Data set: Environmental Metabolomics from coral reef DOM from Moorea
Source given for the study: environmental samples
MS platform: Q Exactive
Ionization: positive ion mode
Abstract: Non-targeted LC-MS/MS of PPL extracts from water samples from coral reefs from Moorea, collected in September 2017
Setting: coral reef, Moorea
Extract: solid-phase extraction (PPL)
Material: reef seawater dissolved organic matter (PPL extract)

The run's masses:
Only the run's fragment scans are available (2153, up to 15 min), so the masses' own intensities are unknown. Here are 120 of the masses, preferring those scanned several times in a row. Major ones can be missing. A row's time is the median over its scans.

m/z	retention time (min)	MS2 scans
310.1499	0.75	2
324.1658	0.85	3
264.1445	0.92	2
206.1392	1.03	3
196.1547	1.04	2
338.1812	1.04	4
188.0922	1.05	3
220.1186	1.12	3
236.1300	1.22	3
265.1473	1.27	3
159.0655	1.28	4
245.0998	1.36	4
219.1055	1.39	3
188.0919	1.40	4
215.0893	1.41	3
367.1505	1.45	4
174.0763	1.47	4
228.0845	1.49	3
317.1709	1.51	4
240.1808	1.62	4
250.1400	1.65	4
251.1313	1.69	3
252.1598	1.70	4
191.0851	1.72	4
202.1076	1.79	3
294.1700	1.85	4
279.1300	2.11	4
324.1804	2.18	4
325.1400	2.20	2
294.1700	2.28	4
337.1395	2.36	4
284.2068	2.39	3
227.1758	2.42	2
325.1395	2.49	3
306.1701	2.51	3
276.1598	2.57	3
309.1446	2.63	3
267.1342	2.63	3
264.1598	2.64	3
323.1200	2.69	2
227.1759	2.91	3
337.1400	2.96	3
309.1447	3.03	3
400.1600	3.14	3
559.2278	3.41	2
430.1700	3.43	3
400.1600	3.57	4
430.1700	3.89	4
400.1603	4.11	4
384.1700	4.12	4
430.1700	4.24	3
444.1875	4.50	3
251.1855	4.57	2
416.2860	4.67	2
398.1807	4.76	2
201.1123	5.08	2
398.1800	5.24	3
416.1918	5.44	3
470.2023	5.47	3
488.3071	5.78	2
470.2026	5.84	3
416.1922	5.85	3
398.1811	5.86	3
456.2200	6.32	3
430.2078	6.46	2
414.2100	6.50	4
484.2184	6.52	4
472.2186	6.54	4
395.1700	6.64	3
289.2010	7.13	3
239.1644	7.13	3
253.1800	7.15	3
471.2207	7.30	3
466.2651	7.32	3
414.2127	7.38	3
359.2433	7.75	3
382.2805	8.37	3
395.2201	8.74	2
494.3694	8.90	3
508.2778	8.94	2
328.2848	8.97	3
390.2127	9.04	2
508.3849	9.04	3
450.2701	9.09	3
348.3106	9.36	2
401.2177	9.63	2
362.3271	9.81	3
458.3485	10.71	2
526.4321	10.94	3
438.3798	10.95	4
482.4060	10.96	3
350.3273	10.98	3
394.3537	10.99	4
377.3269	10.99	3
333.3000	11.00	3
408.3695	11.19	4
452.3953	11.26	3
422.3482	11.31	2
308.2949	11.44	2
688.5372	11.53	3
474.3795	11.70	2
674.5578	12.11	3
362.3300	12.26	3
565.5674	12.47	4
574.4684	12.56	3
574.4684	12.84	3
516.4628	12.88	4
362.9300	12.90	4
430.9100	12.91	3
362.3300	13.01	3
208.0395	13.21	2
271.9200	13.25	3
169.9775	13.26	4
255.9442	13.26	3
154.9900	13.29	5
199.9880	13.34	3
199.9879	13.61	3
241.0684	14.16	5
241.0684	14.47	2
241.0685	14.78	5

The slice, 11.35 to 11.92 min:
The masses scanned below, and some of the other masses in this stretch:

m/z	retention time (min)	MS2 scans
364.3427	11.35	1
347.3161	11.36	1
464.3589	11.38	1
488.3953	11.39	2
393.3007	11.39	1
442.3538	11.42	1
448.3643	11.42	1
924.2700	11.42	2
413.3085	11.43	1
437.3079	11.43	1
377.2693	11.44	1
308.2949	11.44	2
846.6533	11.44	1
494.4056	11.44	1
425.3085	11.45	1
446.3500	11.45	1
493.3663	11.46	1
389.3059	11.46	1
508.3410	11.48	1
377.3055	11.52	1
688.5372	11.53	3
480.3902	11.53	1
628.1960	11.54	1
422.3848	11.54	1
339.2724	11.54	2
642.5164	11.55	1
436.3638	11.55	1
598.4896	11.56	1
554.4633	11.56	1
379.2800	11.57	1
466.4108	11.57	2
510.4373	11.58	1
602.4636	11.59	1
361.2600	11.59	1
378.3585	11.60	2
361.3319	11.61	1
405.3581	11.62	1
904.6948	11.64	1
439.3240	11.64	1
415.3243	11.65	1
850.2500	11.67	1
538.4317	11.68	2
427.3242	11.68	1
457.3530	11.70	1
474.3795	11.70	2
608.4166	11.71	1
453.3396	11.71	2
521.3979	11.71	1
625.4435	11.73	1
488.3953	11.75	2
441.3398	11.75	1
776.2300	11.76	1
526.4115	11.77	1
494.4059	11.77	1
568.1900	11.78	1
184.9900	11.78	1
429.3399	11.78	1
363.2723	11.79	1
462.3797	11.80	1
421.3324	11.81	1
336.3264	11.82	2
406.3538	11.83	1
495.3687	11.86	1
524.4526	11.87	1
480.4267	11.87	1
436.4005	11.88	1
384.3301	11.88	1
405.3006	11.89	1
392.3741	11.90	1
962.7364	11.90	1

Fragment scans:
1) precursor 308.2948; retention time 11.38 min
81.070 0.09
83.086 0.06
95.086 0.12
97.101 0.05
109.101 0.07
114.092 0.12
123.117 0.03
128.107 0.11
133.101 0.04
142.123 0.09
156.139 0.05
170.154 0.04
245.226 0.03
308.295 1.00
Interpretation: C20H38NO+; most likely C20H37NO as [M+H]+. No structure assigned. Likely class: Fatty Acyls.
Annotated peaks:
  81.070: C6H9+
  83.086: C6H11+
  95.086: C7H11+
  97.101: C7H13+
  109.101: C8H13+ (loss of C12H25NO)
  114.092: C6H12NO+ (loss of C14H26)
  123.117: C9H15+ (loss of C11H23NO)
  128.107: C7H14NO+ (loss of C13H24)
  133.101: C10H13+
  142.123: C8H16NO+ (loss of C12H22)
  156.139: C9H18NO+ (loss of C11H20)
  170.154: C10H20NO+ (loss of C10H18)
  245.226: C18H29+
  308.295: C20H38NO+ (precursor)

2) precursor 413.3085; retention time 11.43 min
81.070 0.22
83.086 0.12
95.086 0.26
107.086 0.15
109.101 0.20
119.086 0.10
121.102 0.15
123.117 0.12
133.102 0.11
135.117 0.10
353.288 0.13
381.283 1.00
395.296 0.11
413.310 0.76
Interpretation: Candidate ion formulas, none certain: C24H45O3S+, score 0.65. If C24H45O3S+: fragment formulas: 381.283 C23H41O2S+, 353.288 C22H41OS+, 135.117 C10H15+, 133.102 C10H13+, 123.117 C9H15+, 121.102 C9H13+, 119.086 C9H11+, 109.101 C8H13+, 107.086 C8H11+, 95.086 C7H11+, 83.086 C6H11+, 81.070 C6H9+. Mass differences fit CH4O to 381.283, C2H4O2 to 353.288.

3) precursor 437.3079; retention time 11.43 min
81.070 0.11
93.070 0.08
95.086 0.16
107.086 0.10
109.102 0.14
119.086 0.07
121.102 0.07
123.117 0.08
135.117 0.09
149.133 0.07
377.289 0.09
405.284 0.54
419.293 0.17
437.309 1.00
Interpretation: Fragments with one fitting formula: 135.117 C10H15+, 123.117 C9H15+, 121.102 C9H13+, 119.086 C9H11+, 109.102 C8H13+, 107.086 C8H11+, 95.086 C7H11+, 93.070 C7H9+, 81.070 C6H9+.

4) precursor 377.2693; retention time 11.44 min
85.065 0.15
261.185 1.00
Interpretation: Composition C23H37O4+; not identified further.
Annotated peaks:
  85.065: C5H9O+
  261.185: C17H25O2+ (loss of C6H12O2)

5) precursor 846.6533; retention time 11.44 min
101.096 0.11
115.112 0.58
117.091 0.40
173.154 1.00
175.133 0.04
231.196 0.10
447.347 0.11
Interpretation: C43H92NO14+; most likely C43H88O14 as [M+NH4]+. No structure assigned. Likely class: Organooxygen compounds.
Structure candidates for C43H88O14 [M+NH4]+, most likely first:
  17% CCCCOCC(C)OCC(C)OCC(C)OCC(C)OCC(C)OCC(C)OCC(C)OCC(C)OCC(C)OCC(C)OCC(C)OCC(C)OCC(C)O (in silico)
  9% CCCCOC(C)COC(C)COC(C)COC(C)COC(C)COC(C)COC(C)COC(C)COC(C)COC(C)COC(C)COC(C)COC(C)CO
  74% other
Annotated peaks:
  101.096: C6H13O+
  115.112: C7H15O+
  117.091: C6H13O2+
  173.154: C10H21O2+
  175.133: C9H19O3+
  231.196: C13H27O3+
  447.347: C28H47O4+

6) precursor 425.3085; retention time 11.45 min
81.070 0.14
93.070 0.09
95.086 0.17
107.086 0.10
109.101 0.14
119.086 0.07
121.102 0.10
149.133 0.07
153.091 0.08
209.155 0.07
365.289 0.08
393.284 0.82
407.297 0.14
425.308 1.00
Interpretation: The ion is best explained as C25H45O3S+.
Annotated peaks:
  81.070: C6H9+
  93.070: C7H9+
  95.086: C7H11+
  107.086: C8H11+
  109.101: C8H13+
  119.086: C9H11+
  121.102: C9H13+
  149.133: C11H17+
  153.091: C9H13O2+
  209.155: C13H21O2+
  365.289: C23H41OS+ (loss of C2H4O2)
  393.284: C24H41O2S+ (loss of CH4O)
  407.297: C25H43O2S+ (loss of H2O)
  425.308: C25H45O3S+ (precursor)

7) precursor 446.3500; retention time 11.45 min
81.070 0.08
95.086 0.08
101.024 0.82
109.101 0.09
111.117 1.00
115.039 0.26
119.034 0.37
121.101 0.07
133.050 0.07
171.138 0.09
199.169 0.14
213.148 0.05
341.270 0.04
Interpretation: Candidate ion formulas, none certain: C24H48NO6+, score 0.36. Fragments with one fitting formula: 171.138 C10H19O2+, 133.050 C5H9O4+, 121.101 C9H13+, 119.034 C4H7O4+, 115.039 C5H7O3+, 111.117 C8H15+, 109.101 C8H13+, 101.024 C4H5O3+, 95.086 C7H11+, 81.070 C6H9+.

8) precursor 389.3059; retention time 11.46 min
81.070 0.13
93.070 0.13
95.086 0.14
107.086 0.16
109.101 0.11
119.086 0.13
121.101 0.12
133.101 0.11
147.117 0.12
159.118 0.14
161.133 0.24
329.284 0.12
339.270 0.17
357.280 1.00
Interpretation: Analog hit: Deoxycholic acid | CC(CCC(=O)O)C1CCC2C3CCC4CC(O)CCC4(C)C3CC(O)C12C | [M+H-H2O]+ | delta +14.0157 | +CH2. That gives C25H41O3+. The formula is firmer than the structure.
Annotated peaks:
  81.070: C6H9+
  93.070: C7H9+
  95.086: C7H11+
  107.086: C8H11+
  109.101: C8H13+
  119.086: C9H11+
  121.101: C9H13+
  133.101: C10H13+
  147.117: C11H15+
  159.118: C12H15+
  161.133: C12H17+
  339.270: C24H35O+
  357.280: C24H37O2+ (loss of CH4O)

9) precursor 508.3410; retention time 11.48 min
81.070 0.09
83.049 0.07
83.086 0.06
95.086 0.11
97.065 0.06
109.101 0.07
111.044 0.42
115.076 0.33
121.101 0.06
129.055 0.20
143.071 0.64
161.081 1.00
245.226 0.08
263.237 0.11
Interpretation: Candidate ion formulas, none certain: C25H51NO7P+, score 0.43; C32H46NO4+, score 0.17. Fragments with one fitting formula: 161.081 C7H13O4+, 143.071 C7H11O3+, 129.055 C6H9O3+, 121.101 C9H13+, 115.076 C6H11O2+, 111.044 C6H7O2+, 109.101 C8H13+, 97.065 C6H9O+, 95.086 C7H11+, 83.086 C6H11+, 83.049 C5H7O+, 81.070 C6H9+.

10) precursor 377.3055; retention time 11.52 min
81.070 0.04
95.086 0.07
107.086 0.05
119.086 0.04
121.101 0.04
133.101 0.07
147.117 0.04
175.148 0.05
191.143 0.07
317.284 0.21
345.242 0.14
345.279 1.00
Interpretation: Composition C24H41O3+; not identified further.
Annotated peaks:
  81.070: C6H9+
  95.086: C7H11+
  107.086: C8H11+
  119.086: C9H11+
  121.101: C9H13+
  133.101: C10H13+
  147.117: C11H15+
  175.148: C13H19+
  191.143: C13H19O+ (loss of C11H22O2)
  317.284: C22H37O+ (loss of C2H4O2)
  345.279: C23H37O2+ (loss of CH4O)

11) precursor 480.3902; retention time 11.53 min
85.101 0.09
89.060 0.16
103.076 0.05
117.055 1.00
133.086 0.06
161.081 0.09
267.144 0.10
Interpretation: C25H54NO7+; most likely C25H50O7 as [M+NH4]+. No structure assigned. Likely class: Carboxylic acids and derivatives.
Structure candidates for C25H50O7 [M+NH4]+, most likely first:
  22% CCCCCCCCCCCCCCOCCOCCOCCOCCOCC(=O)OC (in silico)
  78% other
Annotated peaks:
  85.101: C6H13+
  103.076: C5H11O2+
  117.055: C5H9O3+
  161.081: C7H13O4+
  267.144: C11H23O7+

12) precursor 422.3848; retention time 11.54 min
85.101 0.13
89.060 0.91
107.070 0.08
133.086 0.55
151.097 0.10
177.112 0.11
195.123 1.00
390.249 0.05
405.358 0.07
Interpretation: [M+NH4]+ of C23H48O5; a weak lead is 2-[2-[2-(2-pentadecoxyethoxy)ethoxy]ethoxy]ethanol, CCCCCCCCCCCCCCCOCCOCCOCCOCCO or something close to it. Likely class: Organooxygen compounds.
Annotated peaks:
  85.101: C6H13+
  107.070: C4H11O3+
  151.097: C6H15O4+
  195.123: C8H19O5+
  405.358: C23H49O5+ (loss of NH3)

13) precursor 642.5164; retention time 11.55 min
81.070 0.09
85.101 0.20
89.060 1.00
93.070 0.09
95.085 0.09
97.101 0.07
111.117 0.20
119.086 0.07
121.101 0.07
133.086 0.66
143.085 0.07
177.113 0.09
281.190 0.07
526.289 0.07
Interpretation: C33H72NO10+; most likely C33H68O10 as [M+NH4]+. No structure assigned. Likely class: Organooxygen compounds.
Structure candidates for C33H68O10 [M+NH4]+, most likely first:
  48% CCCCCCCCCCCCCCCOCCOCCOCCOCCOCCOCCOCCOCCOCCO
  52% other
Annotated peaks:
  81.070: C6H9+
  85.101: C6H13+
  89.060: C4H9O2+
  93.070: C7H9+
  95.085: C7H11+
  97.101: C7H13+
  111.117: C8H15+
  119.086: C9H11+
  121.101: C9H13+
  133.086: C6H13O3+
  143.085: C11H11+
  177.113: C8H17O4+
  281.190: C20H25O+

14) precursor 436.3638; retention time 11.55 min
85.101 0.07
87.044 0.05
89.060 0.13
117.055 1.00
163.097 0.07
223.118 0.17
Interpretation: C23H50NO6+; most likely C23H46O6 as [M+NH4]+. No structure assigned.
Structure candidates for C23H46O6 [M+NH4]+, most likely first:
  20% CCCCCCCCCCCCCCOCCOCCOCCOCC(=O)OC (in silico)
  80% other
Annotated peaks:
  85.101: C6H13+
  87.044: C4H7O2+
  117.055: C5H9O3+
  163.097: C7H15O4+
  223.118: C9H19O6+

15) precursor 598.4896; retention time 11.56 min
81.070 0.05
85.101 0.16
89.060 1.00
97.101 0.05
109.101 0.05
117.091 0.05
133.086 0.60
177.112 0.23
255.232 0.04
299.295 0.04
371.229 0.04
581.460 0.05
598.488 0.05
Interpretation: [M+NH4]+ of C31H64O9; a weak lead is CCCCCCCCCCCCCCCOCCOCCOCCOCCOCCOCCOCCOCCO or something close to it. Likely class: Organooxygen compounds.
Annotated peaks:
  81.070: C6H9+
  85.101: C6H13+
  97.101: C7H13+
  109.101: C8H13+
  117.091: C6H13O2+
  255.232: C16H31O2+
  299.295: C19H39O2+
  371.229: C16H35O9+
  598.488: C31H68NO9+ (precursor)

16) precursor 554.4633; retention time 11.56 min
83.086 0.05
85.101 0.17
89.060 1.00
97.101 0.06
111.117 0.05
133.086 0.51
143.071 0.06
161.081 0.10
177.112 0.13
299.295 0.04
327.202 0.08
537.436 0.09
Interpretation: C29H64NO8+; most likely C29H60O8 as [M+NH4]+. No structure assigned. Likely class: Organooxygen compounds.
Structure candidates for C29H60O8 [M+NH4]+, most likely first:
  48% CCCCCCCCCCCCCCCOCCOCCOCCOCCOCCOCCOCCO
  52% other
Annotated peaks:
  83.086: C6H11+
  85.101: C6H13+
  97.101: C7H13+
  111.117: C8H15+
  143.071: C7H11O3+
  161.081: C7H13O4+
  299.295: C19H39O2+
  327.202: C14H31O8+
  537.436: C29H61O8+ (loss of NH3)

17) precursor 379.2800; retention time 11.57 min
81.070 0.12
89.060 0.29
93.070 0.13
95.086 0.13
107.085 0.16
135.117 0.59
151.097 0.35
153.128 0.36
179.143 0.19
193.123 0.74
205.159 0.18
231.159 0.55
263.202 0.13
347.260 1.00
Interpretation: Fragments with one fitting formula: 153.128 C10H17O+, 151.097 C6H15O4+, 135.117 C10H15+, 107.085 C8H11+, 95.086 C7H11+, 93.070 C7H9+, 89.060 C4H9O2+, 81.070 C6H9+.

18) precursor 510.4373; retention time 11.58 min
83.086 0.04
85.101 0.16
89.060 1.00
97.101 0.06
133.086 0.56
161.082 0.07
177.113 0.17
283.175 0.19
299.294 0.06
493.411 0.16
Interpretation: C27H60NO7+; most likely C27H56O7 as [M+NH4]+. No structure assigned. Likely class: Organooxygen compounds.
Structure candidates for C27H56O7 [M+NH4]+, most likely first:
  50% CCCCCCCCCCCCCCCOCCOCCOCCOCCOCCOCCO
  50% other
Annotated peaks:
  83.086: C6H11+
  85.101: C6H13+
  97.101: C7H13+
  161.082: C7H13O4+
  283.175: C12H27O7+
  493.411: C27H57O7+ (loss of NH3)

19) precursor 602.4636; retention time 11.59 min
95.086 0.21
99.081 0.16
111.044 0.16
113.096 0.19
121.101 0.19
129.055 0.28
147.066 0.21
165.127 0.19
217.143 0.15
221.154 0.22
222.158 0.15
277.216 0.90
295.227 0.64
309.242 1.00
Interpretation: Best ion formula, uncertain: C33H64NO8+.
Annotated peaks:
  95.086: C7H11+
  99.081: C6H11O+
  111.044: C6H7O2+
  113.096: C7H13O+
  121.101: C9H13+
  129.055: C6H9O3+
  147.066: C6H11O4+
  165.127: C11H17O+
  217.143: C11H21O4+
  221.154: C14H21O2+
  277.216: C18H29O2+
  295.227: C18H31O3+
  309.242: C19H33O3+

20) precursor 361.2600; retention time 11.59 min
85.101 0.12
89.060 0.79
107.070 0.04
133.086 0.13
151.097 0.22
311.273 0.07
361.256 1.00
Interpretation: Candidate ion formulas, none certain: C19H37O6+, score 0.78. If right, neutral C19H36O6, [M+H]+. If C19H37O6+: peaks explained: 151.097 C6H15O4+, 133.086 C6H13O3+, 107.070 C4H11O3+, 89.060 C4H9O2+, 85.101 C6H13+.

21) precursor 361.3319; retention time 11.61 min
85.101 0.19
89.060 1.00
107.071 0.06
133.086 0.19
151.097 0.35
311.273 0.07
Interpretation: [M+H]+ of C21H44O4; probably 2-[2-(2-pentadecoxyethoxy)ethoxy]ethanol, CCCCCCCCCCCCCCCOCCOCCOCCO or a near isomer. Likely class: Organooxygen compounds.
Annotated peaks:
  85.101: C6H13+
  107.071: C4H11O3+
  151.097: C6H15O4+

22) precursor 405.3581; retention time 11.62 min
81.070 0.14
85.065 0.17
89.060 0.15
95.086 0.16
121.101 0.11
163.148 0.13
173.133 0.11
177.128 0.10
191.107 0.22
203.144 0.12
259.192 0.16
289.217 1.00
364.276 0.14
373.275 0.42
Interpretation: Comes out with scan 12, and the two masses fit one molecule, C23H48O5, as [M+NH4]+ there and [M+H]+ here. The ion is then C23H49O5+.

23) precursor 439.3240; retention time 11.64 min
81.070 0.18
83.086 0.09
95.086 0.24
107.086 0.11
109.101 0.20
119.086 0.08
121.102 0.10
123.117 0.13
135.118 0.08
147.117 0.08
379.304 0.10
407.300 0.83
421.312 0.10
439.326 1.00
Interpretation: Candidate ion formulas, none certain: C26H47O3S+, score 0.33. Mass differences fit H2O to 421.312, C2H4O2 to 379.304. Fragments with one fitting formula: 147.117 C11H15+, 123.117 C9H15+, 121.102 C9H13+, 119.086 C9H11+, 109.101 C8H13+, 107.086 C8H11+, 95.086 C7H11+, 83.086 C6H11+, 81.070 C6H9+.

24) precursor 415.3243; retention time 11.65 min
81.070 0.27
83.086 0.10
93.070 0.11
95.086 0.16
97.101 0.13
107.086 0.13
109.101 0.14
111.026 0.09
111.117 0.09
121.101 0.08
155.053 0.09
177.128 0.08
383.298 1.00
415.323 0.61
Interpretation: Candidate ion formulas, none certain: C24H47O3S+, score 0.64. If C24H47O3S+: fragment formulas: 383.298 C23H43O2S+, 177.128 C12H17O+, 155.053 C8H11OS+, 121.101 C9H13+, 111.117 C8H15+, 111.026 C6H7S+, 109.101 C8H13+, 107.086 C8H11+, 97.101 C7H13+, 95.086 C7H11+, 93.070 C7H9+, 83.086 C6H11+, 81.070 C6H9+. Mass differences fit CH4O to 383.298.

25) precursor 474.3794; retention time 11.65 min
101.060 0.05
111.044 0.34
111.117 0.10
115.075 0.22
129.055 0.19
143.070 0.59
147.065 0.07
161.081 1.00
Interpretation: Composition C26H52NO6+; not identified further. Likely class: Fatty Acyls.
Annotated peaks:
  101.060: C5H9O2+
  111.044: C6H7O2+
  111.117: C8H15+
  115.075: C6H11O2+
  129.055: C6H9O3+
  143.070: C7H11O3+
  147.065: C6H11O4+
  161.081: C7H13O4+

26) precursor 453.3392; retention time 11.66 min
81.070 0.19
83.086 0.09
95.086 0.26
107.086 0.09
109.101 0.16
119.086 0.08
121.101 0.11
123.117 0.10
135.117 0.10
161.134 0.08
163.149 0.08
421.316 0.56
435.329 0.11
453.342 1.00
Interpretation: Mass differences fit H2O to 435.329. Fragments with one fitting formula: 163.149 C12H19+, 135.117 C10H15+, 123.117 C9H15+, 121.101 C9H13+, 119.086 C9H11+, 109.101 C8H13+, 107.086 C8H11+, 95.086 C7H11+, 83.086 C6H11+, 81.070 C6H9+.

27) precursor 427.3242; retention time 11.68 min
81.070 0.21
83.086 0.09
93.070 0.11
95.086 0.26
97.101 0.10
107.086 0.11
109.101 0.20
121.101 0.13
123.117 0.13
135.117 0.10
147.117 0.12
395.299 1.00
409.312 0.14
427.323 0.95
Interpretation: Candidate ion formulas, none certain: C25H47O3S+, score 0.63. If C25H47O3S+: fragment formulas: 395.299 C24H43O2S+, 147.117 C11H15+, 135.117 C10H15+, 123.117 C9H15+, 121.101 C9H13+, 109.101 C8H13+, 107.086 C8H11+, 97.101 C7H13+, 95.086 C7H11+, 93.070 C7H9+, 83.086 C6H11+, 81.070 C6H9+. Mass differences fit CH4O to 395.299.

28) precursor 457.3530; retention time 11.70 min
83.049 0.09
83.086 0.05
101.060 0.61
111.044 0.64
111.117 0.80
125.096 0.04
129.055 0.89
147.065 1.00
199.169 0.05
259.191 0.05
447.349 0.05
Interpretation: C26H49O6+; most likely C26H48O6 as [M+H]+. No structure assigned. Likely class: Fatty Acyls.
Annotated peaks:
  83.049: C5H7O+
  83.086: C6H11+
  101.060: C5H9O2+
  111.044: C6H7O2+
  111.117: C8H15+
  125.096: C8H13O+
  129.055: C6H9O3+
  147.065: C6H11O4+
  199.169: C12H23O2+
  259.191: C14H27O4+ (loss of C12H22O2)

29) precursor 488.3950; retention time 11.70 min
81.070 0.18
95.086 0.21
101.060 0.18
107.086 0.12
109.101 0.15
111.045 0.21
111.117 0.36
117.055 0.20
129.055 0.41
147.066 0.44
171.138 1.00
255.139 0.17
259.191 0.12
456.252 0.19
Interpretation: C27H54NO6+; most likely C27H50O6 as [M+NH4]+. No structure assigned.
Annotated peaks:
  81.070: C6H9+
  95.086: C7H11+
  101.060: C5H9O2+
  107.086: C8H11+
  109.101: C8H13+
  111.045: C6H7O2+
  111.117: C8H15+
  117.055: C5H9O3+
  129.055: C6H9O3+
  147.066: C6H11O4+
  171.138: C10H19O2+
  259.191: C14H27O4+

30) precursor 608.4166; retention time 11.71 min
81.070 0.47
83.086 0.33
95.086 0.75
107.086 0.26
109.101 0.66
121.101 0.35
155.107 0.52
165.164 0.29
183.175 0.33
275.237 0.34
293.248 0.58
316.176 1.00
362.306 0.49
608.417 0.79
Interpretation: Composition C34H58NO8+; not identified further.
Annotated peaks:
  81.070: C6H9+
  83.086: C6H11+
  95.086: C7H11+
  107.086: C8H11+
  109.101: C8H13+
  121.101: C9H13+
  155.107: C9H15O2+
  165.164: C12H21+
  183.175: C12H23O+
  275.237: C19H31O+
  293.248: C19H33O2+
  316.176: C15H26NO6+
  362.306: C23H40NO2+
  608.417: C34H58NO8+ (precursor)

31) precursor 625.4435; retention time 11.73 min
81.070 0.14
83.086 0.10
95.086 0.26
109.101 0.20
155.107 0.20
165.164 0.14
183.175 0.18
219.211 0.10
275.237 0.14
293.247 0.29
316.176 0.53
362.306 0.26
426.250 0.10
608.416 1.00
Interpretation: C34H61N2O8+; most likely C34H57NO8 as [M+NH4]+. No structure assigned.
Annotated peaks:
  81.070: C6H9+
  83.086: C6H11+
  95.086: C7H11+
  109.101: C8H13+
  155.107: C9H15O2+
  165.164: C12H21+
  183.175: C12H23O+
  219.211: C16H27+
  275.237: C19H31O+
  293.247: C19H33O2+
  316.176: C15H26NO6+
  362.306: C23H40NO2+
  426.250: C22H36NO7+ (loss of C12H25NO)
  608.416: C34H58NO8+ (loss of NH3)

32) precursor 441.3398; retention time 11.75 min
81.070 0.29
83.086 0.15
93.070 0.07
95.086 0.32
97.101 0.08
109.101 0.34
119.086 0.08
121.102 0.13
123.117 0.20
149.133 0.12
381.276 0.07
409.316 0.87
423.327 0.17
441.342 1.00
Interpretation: Fragments with one fitting formula: 149.133 C11H17+, 123.117 C9H15+, 121.102 C9H13+, 119.086 C9H11+, 109.101 C8H13+, 97.101 C7H13+, 95.086 C7H11+, 93.070 C7H9+, 83.086 C6H11+, 81.070 C6H9+.

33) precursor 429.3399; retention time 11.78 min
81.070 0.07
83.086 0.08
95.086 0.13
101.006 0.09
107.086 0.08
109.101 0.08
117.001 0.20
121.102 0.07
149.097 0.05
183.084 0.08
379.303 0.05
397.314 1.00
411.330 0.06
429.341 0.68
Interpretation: Best ion formula, uncertain: C25H49O3S+.
Annotated peaks:
  81.070: C6H9+
  83.086: C6H11+
  95.086: C7H11+
  101.006: C4H5OS+
  107.086: C8H11+
  109.101: C8H13+
  117.001: C4H5O2S+
  121.102: C9H13+
  149.097: C10H13O+
  183.084: C10H15OS+
  379.303: C24H43OS+
  397.314: C24H45O2S+ (loss of CH4O)
  411.330: C25H47O2S+ (loss of H2O)
  429.341: C25H49O3S+ (precursor)

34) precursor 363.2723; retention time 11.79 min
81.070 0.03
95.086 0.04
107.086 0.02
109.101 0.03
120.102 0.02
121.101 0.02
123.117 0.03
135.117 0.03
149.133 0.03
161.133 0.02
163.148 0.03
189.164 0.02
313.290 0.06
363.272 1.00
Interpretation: Fragments with one fitting formula: 163.148 C12H19+, 161.133 C12H17+, 149.133 C11H17+, 135.117 C10H15+, 123.117 C9H15+, 121.101 C9H13+, 120.102 C5H14NO2+, 109.101 C8H13+, 107.086 C8H11+, 95.086 C7H11+, 81.070 C6H9+.

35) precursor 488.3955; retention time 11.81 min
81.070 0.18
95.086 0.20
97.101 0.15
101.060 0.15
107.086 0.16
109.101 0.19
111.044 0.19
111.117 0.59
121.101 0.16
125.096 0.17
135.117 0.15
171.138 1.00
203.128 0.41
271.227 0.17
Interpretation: Composition C27H54NO6+; not identified further.
Annotated peaks:
  81.070: C6H9+
  95.086: C7H11+
  97.101: C7H13+
  101.060: C5H9O2+
  107.086: C8H11+
  109.101: C8H13+
  111.044: C6H7O2+
  111.117: C8H15+
  121.101: C9H13+
  125.096: C8H13O+
  135.117: C10H15+
  171.138: C10H19O2+
  203.128: C10H19O4+
  271.227: C16H31O3+

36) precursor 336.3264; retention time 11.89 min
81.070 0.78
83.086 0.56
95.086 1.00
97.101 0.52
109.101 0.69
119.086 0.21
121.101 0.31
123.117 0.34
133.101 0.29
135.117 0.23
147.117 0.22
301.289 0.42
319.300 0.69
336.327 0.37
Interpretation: Composition C22H42NO+; not identified further.
Annotated peaks:
  81.070: C6H9+
  83.086: C6H11+
  95.086: C7H11+
  97.101: C7H13+
  109.101: C8H13+
  119.086: C9H11+
  121.101: C9H13+
  123.117: C9H15+
  133.101: C10H13+
  135.117: C10H15+
  147.117: C11H15+
  301.289: C22H37+ (loss of H2O + NH3)
  319.300: C22H39O+ (loss of NH3)
  336.327: C22H42NO+ (precursor)

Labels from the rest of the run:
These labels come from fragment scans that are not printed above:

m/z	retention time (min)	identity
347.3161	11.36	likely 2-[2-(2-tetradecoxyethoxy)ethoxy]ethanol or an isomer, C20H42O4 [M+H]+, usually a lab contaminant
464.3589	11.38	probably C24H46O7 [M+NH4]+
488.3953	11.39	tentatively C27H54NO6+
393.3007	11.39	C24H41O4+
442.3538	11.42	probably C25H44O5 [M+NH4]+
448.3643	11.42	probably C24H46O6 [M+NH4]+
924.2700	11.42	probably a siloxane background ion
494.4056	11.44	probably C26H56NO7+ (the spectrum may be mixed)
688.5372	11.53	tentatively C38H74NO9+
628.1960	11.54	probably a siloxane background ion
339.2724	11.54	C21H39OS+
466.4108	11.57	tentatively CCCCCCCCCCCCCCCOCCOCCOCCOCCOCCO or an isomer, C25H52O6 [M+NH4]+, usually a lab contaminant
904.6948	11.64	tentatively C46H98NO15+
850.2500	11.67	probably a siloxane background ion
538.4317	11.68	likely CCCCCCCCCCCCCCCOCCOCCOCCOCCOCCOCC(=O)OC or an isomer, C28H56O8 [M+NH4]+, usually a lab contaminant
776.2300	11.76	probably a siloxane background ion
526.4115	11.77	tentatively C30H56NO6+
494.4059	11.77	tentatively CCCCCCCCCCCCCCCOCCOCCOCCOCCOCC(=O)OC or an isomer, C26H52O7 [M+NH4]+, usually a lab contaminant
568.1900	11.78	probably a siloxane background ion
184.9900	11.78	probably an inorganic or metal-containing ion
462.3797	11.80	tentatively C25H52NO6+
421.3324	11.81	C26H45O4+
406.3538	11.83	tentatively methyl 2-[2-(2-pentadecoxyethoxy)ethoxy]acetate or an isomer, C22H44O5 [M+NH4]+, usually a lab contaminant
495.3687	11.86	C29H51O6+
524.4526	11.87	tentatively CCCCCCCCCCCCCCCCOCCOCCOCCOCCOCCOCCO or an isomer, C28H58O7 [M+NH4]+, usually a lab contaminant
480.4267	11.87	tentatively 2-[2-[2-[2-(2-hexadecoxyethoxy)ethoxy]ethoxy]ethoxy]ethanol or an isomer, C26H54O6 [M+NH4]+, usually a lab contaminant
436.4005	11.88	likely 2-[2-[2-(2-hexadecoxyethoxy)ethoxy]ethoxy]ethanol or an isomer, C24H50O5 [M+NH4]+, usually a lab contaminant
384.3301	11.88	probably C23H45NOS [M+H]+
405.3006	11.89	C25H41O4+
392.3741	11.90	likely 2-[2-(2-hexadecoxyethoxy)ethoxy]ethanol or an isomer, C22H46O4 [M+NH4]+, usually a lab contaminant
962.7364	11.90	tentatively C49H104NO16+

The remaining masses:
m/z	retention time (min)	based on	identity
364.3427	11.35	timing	probably [M+NH4]+ of the molecule that gives 347.3161 (likely 2-[2-(2-tetradecoxyethoxy)ethoxy]ethanol or an isomer), usually a lab contaminant
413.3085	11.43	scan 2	unlabelled
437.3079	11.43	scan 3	unlabelled
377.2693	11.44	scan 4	C23H37O4+
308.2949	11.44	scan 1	probably C20H37NO [M+H]+
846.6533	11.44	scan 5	probably C43H88O14 [M+NH4]+
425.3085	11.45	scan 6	C25H45O3S+
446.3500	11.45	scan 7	unlabelled
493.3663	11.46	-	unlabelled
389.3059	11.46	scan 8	C25H41O3+
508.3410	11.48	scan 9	unlabelled
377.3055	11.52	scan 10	C24H41O3+
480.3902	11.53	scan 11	probably C25H50O7 [M+NH4]+
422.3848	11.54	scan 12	tentatively 2-[2-[2-(2-pentadecoxyethoxy)ethoxy]ethoxy]ethanol or an isomer, C23H48O5 [M+NH4]+, usually a lab contaminant
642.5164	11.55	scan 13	probably C33H68O10 [M+NH4]+, in a PEG-type series, so probably a contaminant
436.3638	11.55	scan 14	probably C23H46O6 [M+NH4]+
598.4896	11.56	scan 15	tentatively CCCCCCCCCCCCCCCOCCOCCOCCOCCOCCOCCOCCOCCO or an isomer, C31H64O9 [M+NH4]+, usually a lab contaminant
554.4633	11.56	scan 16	probably C29H60O8 [M+NH4]+, in a PEG-type series, so probably a contaminant
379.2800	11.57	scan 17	unlabelled
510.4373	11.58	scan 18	probably C27H56O7 [M+NH4]+, in a PEG-type series, so probably a contaminant
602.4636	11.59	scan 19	tentatively C33H64NO8+
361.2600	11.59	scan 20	unlabelled
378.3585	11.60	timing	probably [M+NH4]+ of the molecule that gives 361.3319 (likely 2-[2-(2-pentadecoxyethoxy)ethoxy]ethanol or an isomer), usually a lab contaminant
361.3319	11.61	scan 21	likely 2-[2-(2-pentadecoxyethoxy)ethoxy]ethanol or an isomer, C21H44O4 [M+H]+, usually a lab contaminant
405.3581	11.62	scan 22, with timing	probably [M+H]+ of the molecule that gives 422.3848 (C23H48O5), usually a lab contaminant
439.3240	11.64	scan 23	unlabelled
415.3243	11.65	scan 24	unlabelled
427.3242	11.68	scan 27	unlabelled
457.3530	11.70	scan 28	probably C26H48O6 [M+H]+
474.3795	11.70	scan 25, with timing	probably [M+NH4]+ of the molecule that gives 457.3530 (C26H48O6)
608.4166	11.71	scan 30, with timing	probably [M+H]+ of the molecule that gives 625.4435 (C34H57NO8)
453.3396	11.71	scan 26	unlabelled
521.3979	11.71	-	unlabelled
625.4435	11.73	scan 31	probably C34H57NO8 [M+NH4]+
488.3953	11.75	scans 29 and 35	probably C27H50O6 [M+NH4]+
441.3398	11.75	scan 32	unlabelled
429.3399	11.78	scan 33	tentatively C25H49O3S+
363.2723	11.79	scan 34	unlabelled
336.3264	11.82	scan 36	C22H42NO+

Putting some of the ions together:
- At 11.36 min, 2 masses probably come from one molecule, likely 2-[2-(2-tetradecoxyethoxy)ethoxy]ethanol or an isomer (C20H42O4), usually a lab contaminant: 347.3161 [M+H]+ and 364.3427 [M+NH4]+.
- At 11.54 min, 2 masses probably come from one molecule, tentatively 2-[2-[2-(2-pentadecoxyethoxy)ethoxy]ethoxy]ethanol or an isomer (C23H48O5), usually a lab contaminant: 422.3848 [M+NH4]+ and 405.3581 [M+H]+.
- At 11.61 min, 2 masses probably come from one molecule, likely 2-[2-(2-pentadecoxyethoxy)ethoxy]ethanol or an isomer (C21H44O4), usually a lab contaminant: 361.3319 [M+H]+ and 378.3585 [M+NH4]+.
- At 11.70 min, 2 masses probably come from one molecule, C26H48O6: 457.3530 [M+H]+ and 474.3795 [M+NH4]+.
- At 11.73 min, 2 masses probably come from one molecule, C34H57NO8: 625.4435 [M+NH4]+ and 608.4166 [M+H]+.